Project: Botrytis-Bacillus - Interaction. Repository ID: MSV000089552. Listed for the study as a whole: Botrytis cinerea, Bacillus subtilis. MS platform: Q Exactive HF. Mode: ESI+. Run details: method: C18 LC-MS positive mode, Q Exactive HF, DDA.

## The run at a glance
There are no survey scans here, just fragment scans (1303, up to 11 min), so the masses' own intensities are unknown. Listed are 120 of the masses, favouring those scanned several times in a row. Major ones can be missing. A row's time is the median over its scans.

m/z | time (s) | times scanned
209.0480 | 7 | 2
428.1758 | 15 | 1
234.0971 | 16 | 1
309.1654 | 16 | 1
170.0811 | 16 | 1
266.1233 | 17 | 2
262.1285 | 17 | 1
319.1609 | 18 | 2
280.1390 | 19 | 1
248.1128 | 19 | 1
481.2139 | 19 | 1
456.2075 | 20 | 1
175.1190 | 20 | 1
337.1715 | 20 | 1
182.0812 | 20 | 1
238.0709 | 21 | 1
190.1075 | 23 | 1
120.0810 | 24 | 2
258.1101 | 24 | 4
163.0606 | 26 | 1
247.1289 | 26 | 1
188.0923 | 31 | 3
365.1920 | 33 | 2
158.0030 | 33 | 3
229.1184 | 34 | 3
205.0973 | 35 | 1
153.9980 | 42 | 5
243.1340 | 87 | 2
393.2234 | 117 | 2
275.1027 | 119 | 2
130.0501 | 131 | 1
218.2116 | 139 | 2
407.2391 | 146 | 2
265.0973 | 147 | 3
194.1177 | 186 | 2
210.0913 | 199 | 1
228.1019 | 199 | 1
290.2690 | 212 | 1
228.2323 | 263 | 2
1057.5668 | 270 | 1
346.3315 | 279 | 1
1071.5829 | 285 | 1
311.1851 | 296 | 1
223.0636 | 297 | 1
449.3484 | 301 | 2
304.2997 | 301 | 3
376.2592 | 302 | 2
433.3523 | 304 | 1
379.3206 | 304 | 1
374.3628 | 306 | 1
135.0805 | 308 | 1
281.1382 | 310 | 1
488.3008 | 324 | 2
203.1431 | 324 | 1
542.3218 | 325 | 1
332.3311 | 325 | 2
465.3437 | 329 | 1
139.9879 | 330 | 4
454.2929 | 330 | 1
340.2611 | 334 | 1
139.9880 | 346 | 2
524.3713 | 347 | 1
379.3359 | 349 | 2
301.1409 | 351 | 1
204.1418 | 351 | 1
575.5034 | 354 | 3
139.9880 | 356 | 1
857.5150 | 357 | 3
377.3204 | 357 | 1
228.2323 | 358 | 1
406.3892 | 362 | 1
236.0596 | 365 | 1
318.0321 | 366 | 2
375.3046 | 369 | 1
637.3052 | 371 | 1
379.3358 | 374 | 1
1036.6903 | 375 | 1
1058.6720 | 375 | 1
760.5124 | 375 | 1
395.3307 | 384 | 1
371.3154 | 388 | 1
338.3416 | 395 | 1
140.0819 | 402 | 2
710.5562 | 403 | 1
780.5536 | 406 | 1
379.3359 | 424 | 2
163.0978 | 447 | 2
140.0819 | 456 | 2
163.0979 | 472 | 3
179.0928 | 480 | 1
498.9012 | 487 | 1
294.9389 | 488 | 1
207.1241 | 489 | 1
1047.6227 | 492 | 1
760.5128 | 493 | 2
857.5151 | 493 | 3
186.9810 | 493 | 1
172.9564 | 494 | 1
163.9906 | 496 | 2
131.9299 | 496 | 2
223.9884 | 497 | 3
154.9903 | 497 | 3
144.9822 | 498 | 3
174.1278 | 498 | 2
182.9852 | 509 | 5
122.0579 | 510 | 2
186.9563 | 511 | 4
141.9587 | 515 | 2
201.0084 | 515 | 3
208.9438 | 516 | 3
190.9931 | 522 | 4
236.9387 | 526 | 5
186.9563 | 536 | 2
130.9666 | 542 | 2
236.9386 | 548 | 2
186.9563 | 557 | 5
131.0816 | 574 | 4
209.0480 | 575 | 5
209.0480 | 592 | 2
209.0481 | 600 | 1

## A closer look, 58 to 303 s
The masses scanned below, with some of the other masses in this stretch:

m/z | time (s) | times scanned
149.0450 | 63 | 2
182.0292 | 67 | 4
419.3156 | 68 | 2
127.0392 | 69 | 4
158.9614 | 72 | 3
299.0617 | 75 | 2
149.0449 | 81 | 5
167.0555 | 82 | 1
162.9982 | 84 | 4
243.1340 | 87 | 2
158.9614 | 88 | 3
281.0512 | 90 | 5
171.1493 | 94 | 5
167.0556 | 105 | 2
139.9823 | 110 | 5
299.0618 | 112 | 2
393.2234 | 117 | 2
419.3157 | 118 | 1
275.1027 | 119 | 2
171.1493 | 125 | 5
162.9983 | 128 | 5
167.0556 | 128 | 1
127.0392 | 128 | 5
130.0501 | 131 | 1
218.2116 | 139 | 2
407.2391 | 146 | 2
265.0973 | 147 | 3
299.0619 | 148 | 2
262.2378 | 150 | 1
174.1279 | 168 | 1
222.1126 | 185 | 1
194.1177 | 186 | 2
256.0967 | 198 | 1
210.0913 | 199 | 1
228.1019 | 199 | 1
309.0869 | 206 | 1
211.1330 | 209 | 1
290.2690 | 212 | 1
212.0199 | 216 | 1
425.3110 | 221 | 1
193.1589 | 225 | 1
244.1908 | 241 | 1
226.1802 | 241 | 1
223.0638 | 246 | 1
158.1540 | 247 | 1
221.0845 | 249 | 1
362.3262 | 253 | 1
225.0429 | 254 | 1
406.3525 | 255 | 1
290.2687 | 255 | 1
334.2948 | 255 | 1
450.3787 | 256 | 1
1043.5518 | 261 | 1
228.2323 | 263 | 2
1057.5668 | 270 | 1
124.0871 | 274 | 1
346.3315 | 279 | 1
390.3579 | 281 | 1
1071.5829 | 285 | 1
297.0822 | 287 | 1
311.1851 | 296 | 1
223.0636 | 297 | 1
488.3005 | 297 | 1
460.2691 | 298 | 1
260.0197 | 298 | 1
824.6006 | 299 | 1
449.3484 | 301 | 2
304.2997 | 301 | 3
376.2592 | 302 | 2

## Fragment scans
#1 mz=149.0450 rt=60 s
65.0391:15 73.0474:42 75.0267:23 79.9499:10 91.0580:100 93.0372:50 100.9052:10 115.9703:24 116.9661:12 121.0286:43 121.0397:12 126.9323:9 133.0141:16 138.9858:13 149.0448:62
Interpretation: Fragments with one fitting formula: 121.0397 C6H5N2O+. No confident formula. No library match.

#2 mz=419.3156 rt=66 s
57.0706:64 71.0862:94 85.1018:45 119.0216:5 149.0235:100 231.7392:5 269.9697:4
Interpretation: Likely formula C26H42O4 ([M+H]+, ion C26H43O4+). Class: Benzene and substituted derivatives.
Fragment ions: 57.0706 = C4H9+; 71.0862 = C5H11+; 85.1018 = C6H13+; 149.0235 = C8H5O3+

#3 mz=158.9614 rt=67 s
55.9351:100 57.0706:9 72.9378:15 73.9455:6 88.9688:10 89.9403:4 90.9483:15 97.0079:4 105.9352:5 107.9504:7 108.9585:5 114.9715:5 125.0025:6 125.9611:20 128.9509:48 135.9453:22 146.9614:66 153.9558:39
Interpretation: Likely salt cluster ion.

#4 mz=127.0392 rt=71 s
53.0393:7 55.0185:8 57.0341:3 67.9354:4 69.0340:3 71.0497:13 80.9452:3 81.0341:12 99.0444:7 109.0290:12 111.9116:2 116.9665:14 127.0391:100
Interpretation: Ion formula C6H7O3+; adduct and structure open.
Fragment ions: 53.0393 = C4H5+ (loss of C2H2O3); 55.0185 = C3H3O+ (loss of C3H4O2); 57.0341 = C3H5O+ (loss of C3H2O2); 69.0340 = C4H5O+ (loss of C2H2O2); 71.0497 = C4H7O+ (loss of C2O2); 81.0341 = C5H5O+ (loss of CH2O2); 99.0444 = C5H7O2+ (loss of CO); 109.0290 = C6H5O2+ (loss of H2O); 127.0391 = C6H7O3+ (precursor)

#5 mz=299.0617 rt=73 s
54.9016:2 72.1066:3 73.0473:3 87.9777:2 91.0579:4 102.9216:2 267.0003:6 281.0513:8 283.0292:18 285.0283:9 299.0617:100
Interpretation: Likely metal adduct ion.

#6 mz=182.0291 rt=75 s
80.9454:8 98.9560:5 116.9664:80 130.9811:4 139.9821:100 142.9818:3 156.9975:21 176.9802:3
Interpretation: Likely inorganic or metal-containing ion.

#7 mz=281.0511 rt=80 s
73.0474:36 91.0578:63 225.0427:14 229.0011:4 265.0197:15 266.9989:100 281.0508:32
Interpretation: Likely siloxane background ion.

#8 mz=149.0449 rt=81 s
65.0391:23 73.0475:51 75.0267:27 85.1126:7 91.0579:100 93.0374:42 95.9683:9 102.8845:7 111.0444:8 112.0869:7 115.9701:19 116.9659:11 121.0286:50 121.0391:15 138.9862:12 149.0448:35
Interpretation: Fragments with one fitting formula: 111.0444 C6H7O2+. No confident formula. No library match.

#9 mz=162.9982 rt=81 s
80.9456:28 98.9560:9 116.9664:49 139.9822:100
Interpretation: Likely inorganic or metal-containing ion.

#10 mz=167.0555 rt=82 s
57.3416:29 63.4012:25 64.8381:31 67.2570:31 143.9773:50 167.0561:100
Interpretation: Likely inorganic or metal-containing ion. A better scan would help confirm this.

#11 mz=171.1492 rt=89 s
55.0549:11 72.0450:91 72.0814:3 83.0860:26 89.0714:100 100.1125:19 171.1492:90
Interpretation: Likely formula C9H18N2O ([M+H]+, ion C9H19N2O+).
Fragment ions: 55.0549 = C4H7+; 72.0450 = C3H6NO+ (loss of C6H13N); 83.0860 = C6H11+ (loss of C3H8N2O); 89.0714 = C3H9N2O+ (loss of C6H10); 100.1125 = C6H14N+ (loss of C3H5NO); 171.1492 = C9H19N2O+ (precursor)
Candidates for C9H18N2O [M+H]+, with the chance of each: 3-Cyclohexyl-1,1-dimethylurea, CN(C)C(=O)NC1CCCCC1: 0.28; other: 0.72

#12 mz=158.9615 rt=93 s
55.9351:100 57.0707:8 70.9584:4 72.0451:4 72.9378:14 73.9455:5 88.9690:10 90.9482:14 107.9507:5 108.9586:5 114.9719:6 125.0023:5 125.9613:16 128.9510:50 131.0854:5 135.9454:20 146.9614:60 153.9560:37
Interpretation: Likely salt cluster ion.

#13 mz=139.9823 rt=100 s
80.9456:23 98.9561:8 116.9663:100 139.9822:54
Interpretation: Likely inorganic or metal-containing ion.

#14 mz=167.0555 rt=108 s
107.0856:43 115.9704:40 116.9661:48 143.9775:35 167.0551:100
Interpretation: Likely inorganic or metal-containing ion. A better scan would help confirm this.

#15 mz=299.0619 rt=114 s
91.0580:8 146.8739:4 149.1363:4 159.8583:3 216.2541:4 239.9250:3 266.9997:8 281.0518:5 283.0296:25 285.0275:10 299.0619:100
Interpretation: Likely metal adduct ion.

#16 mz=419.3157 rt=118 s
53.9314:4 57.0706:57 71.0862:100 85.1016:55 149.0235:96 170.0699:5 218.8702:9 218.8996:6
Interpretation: Likely formula C26H42O4 ([M+H]+, ion C26H43O4+). Class: Benzene and substituted derivatives.
Fragment ions: 57.0706 = C4H9+; 71.0862 = C5H11+; 85.1016 = C6H13+; 149.0235 = C8H5O3+

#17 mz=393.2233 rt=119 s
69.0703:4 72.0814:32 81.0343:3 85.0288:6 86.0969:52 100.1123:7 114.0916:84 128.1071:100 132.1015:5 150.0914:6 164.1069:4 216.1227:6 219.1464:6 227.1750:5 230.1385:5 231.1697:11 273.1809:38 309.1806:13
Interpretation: Likely formula C17H32N2O8 ([M+H]+, ion C17H33N2O8+). Class: Carboxylic acids and derivatives.
Fragment ions: 72.0814 = C4H10N+; 85.0288 = C4H5O2+; 86.0969 = C5H12N+; 100.1123 = C6H14N+; 114.0916 = C6H12NO+; 128.1071 = C7H14NO+; 132.1015 = C6H14NO2+; 150.0914 = C9H12NO+; 216.1227 = C10H18NO4+; 227.1750 = C12H23N2O2+; 230.1385 = C11H20NO4+; 273.1809 = C13H25N2O4+

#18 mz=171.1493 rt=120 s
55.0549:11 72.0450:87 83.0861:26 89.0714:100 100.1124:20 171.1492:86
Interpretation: Likely formula C9H18N2O ([M+H]+, ion C9H19N2O+).
Fragment ions: 55.0549 = C4H7+; 72.0450 = C3H6NO+ (loss of C6H13N); 83.0861 = C6H11+ (loss of C3H8N2O); 89.0714 = C3H9N2O+ (loss of C6H10); 100.1124 = C6H14N+ (loss of C3H5NO); 171.1492 = C9H19N2O+ (precursor)
Candidates for C9H18N2O [M+H]+, with the chance of each: 3-Cyclohexyl-1,1-dimethylurea, CN(C)C(=O)NC1CCCCC1: 0.28; other: 0.72

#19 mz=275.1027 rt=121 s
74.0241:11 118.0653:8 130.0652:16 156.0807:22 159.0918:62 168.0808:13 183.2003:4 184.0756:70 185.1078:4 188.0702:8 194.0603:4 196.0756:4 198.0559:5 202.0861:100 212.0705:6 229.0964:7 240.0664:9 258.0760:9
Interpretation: Fragments with one fitting formula: 159.0918 C10H11N2+, 156.0807 C11H10N+, 130.0652 C9H8N+, 118.0653 C8H8N+, 74.0241 C2H4NO2+. Often a marker: 159.0918 (tryptophan immonium), 130.0652 (indole methylene); isomers are possible. No confident formula. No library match.

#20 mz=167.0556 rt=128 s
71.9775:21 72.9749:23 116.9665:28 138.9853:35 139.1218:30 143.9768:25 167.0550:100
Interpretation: Likely inorganic or metal-containing ion. A better scan would help confirm this.

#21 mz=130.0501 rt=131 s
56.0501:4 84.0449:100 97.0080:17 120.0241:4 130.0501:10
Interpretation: Likely formula C5H7NO3 ([M+H]+, ion C5H8NO3+).
Fragment ions: 84.0449 = C4H6NO+ (loss of CH2O2); 130.0501 = C5H8NO3+ (precursor)
Candidates for C5H7NO3 [M+H]+, with the chance of each: Pyroglutamic acid, O=C1CCC(C(=O)O)N1: 0.32; 4-Oxoproline, O=C1CNC(C(=O)O)C1: 0.03; 5-hydroxy-2,3-dihydro-1H-pyrrole-2-carboxylic acid, O=C(O)C1CC=C(O)N1: 0.03; other: 0.62

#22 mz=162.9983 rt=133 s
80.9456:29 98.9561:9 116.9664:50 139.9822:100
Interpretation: Likely inorganic or metal-containing ion.

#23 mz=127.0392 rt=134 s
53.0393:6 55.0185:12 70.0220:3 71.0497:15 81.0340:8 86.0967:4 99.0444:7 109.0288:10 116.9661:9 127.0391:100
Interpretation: Neutral losses: H2O to 109.0288, CO to 99.0444, CH2O2 to 81.0340, C2H2O3 to 53.0393. Fragments with one fitting formula: 109.0288 C6H5O2+, 99.0444 C5H7O2+, 81.0340 C5H5O+, 71.0497 C4H7O+. No confident formula. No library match.

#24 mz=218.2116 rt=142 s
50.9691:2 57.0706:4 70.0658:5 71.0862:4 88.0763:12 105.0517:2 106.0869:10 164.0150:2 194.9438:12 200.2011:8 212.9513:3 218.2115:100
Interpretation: Ion formula C12H28NO2+; adduct and structure open. Class: Organonitrogen compounds.
Fragment ions: 57.0706 = C4H9+; 70.0658 = C4H8N+; 71.0862 = C5H11+; 88.0763 = C4H10NO+; 106.0869 = C4H12NO2+; 200.2011 = C12H26NO+ (loss of H2O); 218.2115 = C12H28NO2+ (precursor)

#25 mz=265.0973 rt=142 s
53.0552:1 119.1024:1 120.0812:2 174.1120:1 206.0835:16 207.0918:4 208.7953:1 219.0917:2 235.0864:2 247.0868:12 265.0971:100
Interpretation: [M+H]+ of C16H12N2O2, probably Perlolyrine, OCc1ccc(-c2nccc3c2[nH]c2ccccc23)o1.
Fragment ions: 206.0835 = C14H10N2+•; 207.0918 = C14H11N2+ (loss of C2H2O2); 219.0917 = C15H11N2+ (loss of CH2O2); 235.0864 = C15H11N2O+ (loss of CH2O); 247.0868 = C16H11N2O+ (loss of H2O); 265.0971 = C16H13N2O2+ (precursor)
Candidates for C16H12N2O2 [M+H]+, with the chance of each: Perlolyrine, OCc1ccc(-c2nccc3c2[nH]c2ccccc23)o1: 0.71; other: 0.29

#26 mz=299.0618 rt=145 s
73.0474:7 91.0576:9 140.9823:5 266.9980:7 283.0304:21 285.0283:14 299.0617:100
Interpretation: Likely metal adduct ion.

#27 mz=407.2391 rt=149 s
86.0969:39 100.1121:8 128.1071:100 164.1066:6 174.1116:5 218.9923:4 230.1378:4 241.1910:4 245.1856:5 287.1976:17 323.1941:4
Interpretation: Formula candidates: C18H35N2O8+ 0.55. Under C18H35N2O8+: assigned product ions: 287.1976 C14H27N2O4+, 245.1856 C12H25N2O3+, 241.1910 C13H25N2O2+, 164.1066 C10H14NO+, 128.1071 C7H14NO+, 100.1121 C6H14N+, 86.0969 C5H12N+. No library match.

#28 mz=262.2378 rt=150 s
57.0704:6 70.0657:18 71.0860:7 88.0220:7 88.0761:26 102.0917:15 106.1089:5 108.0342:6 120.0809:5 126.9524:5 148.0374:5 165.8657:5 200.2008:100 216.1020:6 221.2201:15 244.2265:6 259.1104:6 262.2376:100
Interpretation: Tentatively 2-[2-(2-hydroxyethoxy)ethyl-octylamino]ethanol, CCCCCCCCN(CCO)CCOCCO (C14H31NO3, [M+H]+). Class: Organonitrogen compounds.
Fragment ions: 57.0704 = C4H9+; 70.0657 = C4H8N+; 71.0860 = C5H11+; 88.0761 = C4H10NO+; 102.0917 = C5H12NO+; 200.2008 = C12H26NO+ (loss of C2H6O2); 262.2376 = C14H32NO3+ (precursor)
Candidates for C14H31NO3 [M+H]+, with the chance of each: 2-[2-(2-hydroxyethoxy)ethyl-octylamino]ethanol, CCCCCCCCN(CCO)CCOCCO: 0.68; other: 0.32

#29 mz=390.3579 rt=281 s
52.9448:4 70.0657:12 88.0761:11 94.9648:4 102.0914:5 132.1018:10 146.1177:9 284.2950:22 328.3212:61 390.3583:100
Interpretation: Tentative composition C22H48NO4+.
Fragment ions: 70.0657 = C4H8N+; 88.0761 = C4H10NO+; 102.0914 = C5H12NO+; 132.1018 = C6H14NO2+; 146.1177 = C7H16NO2+; 284.2950 = C18H38NO+; 328.3212 = C20H42NO2+ (loss of C2H6O2); 390.3583 = C22H48NO4+ (precursor)

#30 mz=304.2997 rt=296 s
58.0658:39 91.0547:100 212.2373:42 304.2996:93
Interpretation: [M]+ of C21H38N: Benzododecinium, CCCCCCCCCCCC[N+](C)(C)Cc1ccccc1, or an isomer much like it. Class: Benzene and substituted derivatives.
Fragment ions: 58.0658 = C3H8N+; 91.0547 = C7H7+; 212.2373 = C14H30N+ (loss of C7H8); 304.2996 = C21H38N+ (precursor)

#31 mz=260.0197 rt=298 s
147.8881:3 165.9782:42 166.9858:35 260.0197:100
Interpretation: Likely formula C13H9NOS2 ([M+H]+, ion C13H10NOS2+).
Fragment ions: 165.9782 = C7H4NS2+ (loss of C6H6O); 166.9858 = C7H5NS2+•; 260.0197 = C13H10NOS2+ (precursor)
Candidates for C13H9NOS2 [M+H]+, with the chance of each: 2-(1,3-benzothiazol-2-ylsulfanyl)phenol, Oc1ccccc1Sc1nc2ccccc2s1: 0.11; 5-phenoxy-3H-1,3-benzothiazole-2-thione, S=c1[nH]c2cc(Oc3ccccc3)ccc2s1: 0.03; 7-phenoxy-3H-1,3-benzothiazole-2-thione, S=c1[nH]c2cccc(Oc3ccccc3)c2s1: 0.03; other: 0.83

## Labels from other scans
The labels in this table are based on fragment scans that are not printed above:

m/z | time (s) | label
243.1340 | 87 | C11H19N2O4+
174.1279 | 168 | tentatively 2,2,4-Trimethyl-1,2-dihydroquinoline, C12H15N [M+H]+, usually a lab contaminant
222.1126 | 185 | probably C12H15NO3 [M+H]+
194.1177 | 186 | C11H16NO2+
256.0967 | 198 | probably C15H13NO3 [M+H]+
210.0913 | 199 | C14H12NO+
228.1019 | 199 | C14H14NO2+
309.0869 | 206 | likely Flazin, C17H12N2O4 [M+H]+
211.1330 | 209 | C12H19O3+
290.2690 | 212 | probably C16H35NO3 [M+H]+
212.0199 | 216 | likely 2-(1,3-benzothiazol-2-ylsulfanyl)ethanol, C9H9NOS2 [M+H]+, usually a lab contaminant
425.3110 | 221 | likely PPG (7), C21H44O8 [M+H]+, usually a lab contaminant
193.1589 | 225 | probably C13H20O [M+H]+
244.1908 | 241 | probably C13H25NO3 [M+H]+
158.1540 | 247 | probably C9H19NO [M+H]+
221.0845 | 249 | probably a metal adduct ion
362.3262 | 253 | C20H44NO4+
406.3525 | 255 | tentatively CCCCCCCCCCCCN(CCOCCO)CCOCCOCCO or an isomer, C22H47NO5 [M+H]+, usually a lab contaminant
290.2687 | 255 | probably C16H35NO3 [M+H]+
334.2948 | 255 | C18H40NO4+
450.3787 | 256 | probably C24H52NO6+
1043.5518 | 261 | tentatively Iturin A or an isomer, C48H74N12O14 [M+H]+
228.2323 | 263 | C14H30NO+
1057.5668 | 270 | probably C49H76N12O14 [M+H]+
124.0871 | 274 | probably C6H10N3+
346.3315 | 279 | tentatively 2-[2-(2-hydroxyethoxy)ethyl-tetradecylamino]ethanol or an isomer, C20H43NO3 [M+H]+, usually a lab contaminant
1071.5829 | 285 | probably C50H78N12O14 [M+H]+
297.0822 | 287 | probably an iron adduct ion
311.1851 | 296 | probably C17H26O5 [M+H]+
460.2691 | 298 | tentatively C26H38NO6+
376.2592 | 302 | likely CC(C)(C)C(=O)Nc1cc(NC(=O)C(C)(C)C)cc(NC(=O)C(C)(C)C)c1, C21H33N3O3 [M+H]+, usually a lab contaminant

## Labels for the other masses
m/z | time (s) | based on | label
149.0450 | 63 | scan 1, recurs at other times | unknown (perhaps background, or a peak's tail)
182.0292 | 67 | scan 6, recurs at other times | probably an inorganic or metal-containing ion (perhaps background, or a peak's tail)
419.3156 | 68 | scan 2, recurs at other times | probably C26H42O4 [M+H]+ (perhaps background, or a peak's tail)
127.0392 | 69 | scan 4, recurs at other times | C6H7O3+ (perhaps background, or a peak's tail)
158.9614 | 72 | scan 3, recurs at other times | probably a salt cluster ion (perhaps background, or a peak's tail)
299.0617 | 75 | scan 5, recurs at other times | probably a metal adduct ion (perhaps background, or a peak's tail)
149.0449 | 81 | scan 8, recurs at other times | unknown (perhaps background, or a peak's tail)
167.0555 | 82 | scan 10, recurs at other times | probably an inorganic or metal-containing ion (perhaps background, or a peak's tail)
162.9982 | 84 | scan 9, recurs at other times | probably an inorganic or metal-containing ion (perhaps background, or a peak's tail)
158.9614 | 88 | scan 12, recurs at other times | probably a salt cluster ion (perhaps background, or a peak's tail)
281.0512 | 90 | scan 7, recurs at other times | probably a siloxane background ion (perhaps background, or a peak's tail)
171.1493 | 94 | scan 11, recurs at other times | probably C9H18N2O [M+H]+ (perhaps background, or a peak's tail)
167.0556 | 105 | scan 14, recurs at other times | probably an inorganic or metal-containing ion (perhaps background, or a peak's tail)
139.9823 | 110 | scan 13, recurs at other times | probably an inorganic or metal-containing ion (perhaps background, or a peak's tail)
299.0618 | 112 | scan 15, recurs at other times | probably a metal adduct ion (perhaps background, or a peak's tail)
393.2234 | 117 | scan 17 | probably C17H32N2O8 [M+H]+
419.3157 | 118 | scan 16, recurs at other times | probably C26H42O4 [M+H]+ (perhaps background, or a peak's tail)
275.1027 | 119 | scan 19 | unknown
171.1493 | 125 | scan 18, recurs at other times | probably C9H18N2O [M+H]+ (perhaps background, or a peak's tail)
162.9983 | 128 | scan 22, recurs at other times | probably an inorganic or metal-containing ion (perhaps background, or a peak's tail)
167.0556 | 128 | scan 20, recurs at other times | probably an inorganic or metal-containing ion (perhaps background, or a peak's tail)
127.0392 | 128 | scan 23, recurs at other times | unknown (perhaps background, or a peak's tail)
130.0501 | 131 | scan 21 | probably C5H7NO3 [M+H]+
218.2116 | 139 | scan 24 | C12H28NO2+
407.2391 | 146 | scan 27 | unknown
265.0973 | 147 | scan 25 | likely Perlolyrine, C16H12N2O2 [M+H]+
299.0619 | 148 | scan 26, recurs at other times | probably a metal adduct ion (perhaps background, or a peak's tail)
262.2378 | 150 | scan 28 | tentatively 2-[2-(2-hydroxyethoxy)ethyl-octylamino]ethanol, C14H31NO3 [M+H]+, usually a lab contaminant
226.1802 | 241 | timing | probably [M+H-H2O]+ of the molecule that gives 244.1908 (C13H25NO3)
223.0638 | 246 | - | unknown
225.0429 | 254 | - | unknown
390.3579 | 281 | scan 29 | tentatively C22H48NO4+
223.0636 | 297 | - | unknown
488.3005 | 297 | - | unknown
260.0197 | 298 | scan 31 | probably C13H9NOS2 [M+H]+
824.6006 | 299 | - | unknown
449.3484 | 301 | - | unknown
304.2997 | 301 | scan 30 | Benzododecinium or an isomer, C21H38N [M]+, usually a lab contaminant

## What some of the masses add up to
- At 241 s, 2 masses probably come from one molecule, C13H25NO3: 244.1908 [M+H]+ and 226.1802 [M+H-H2O]+.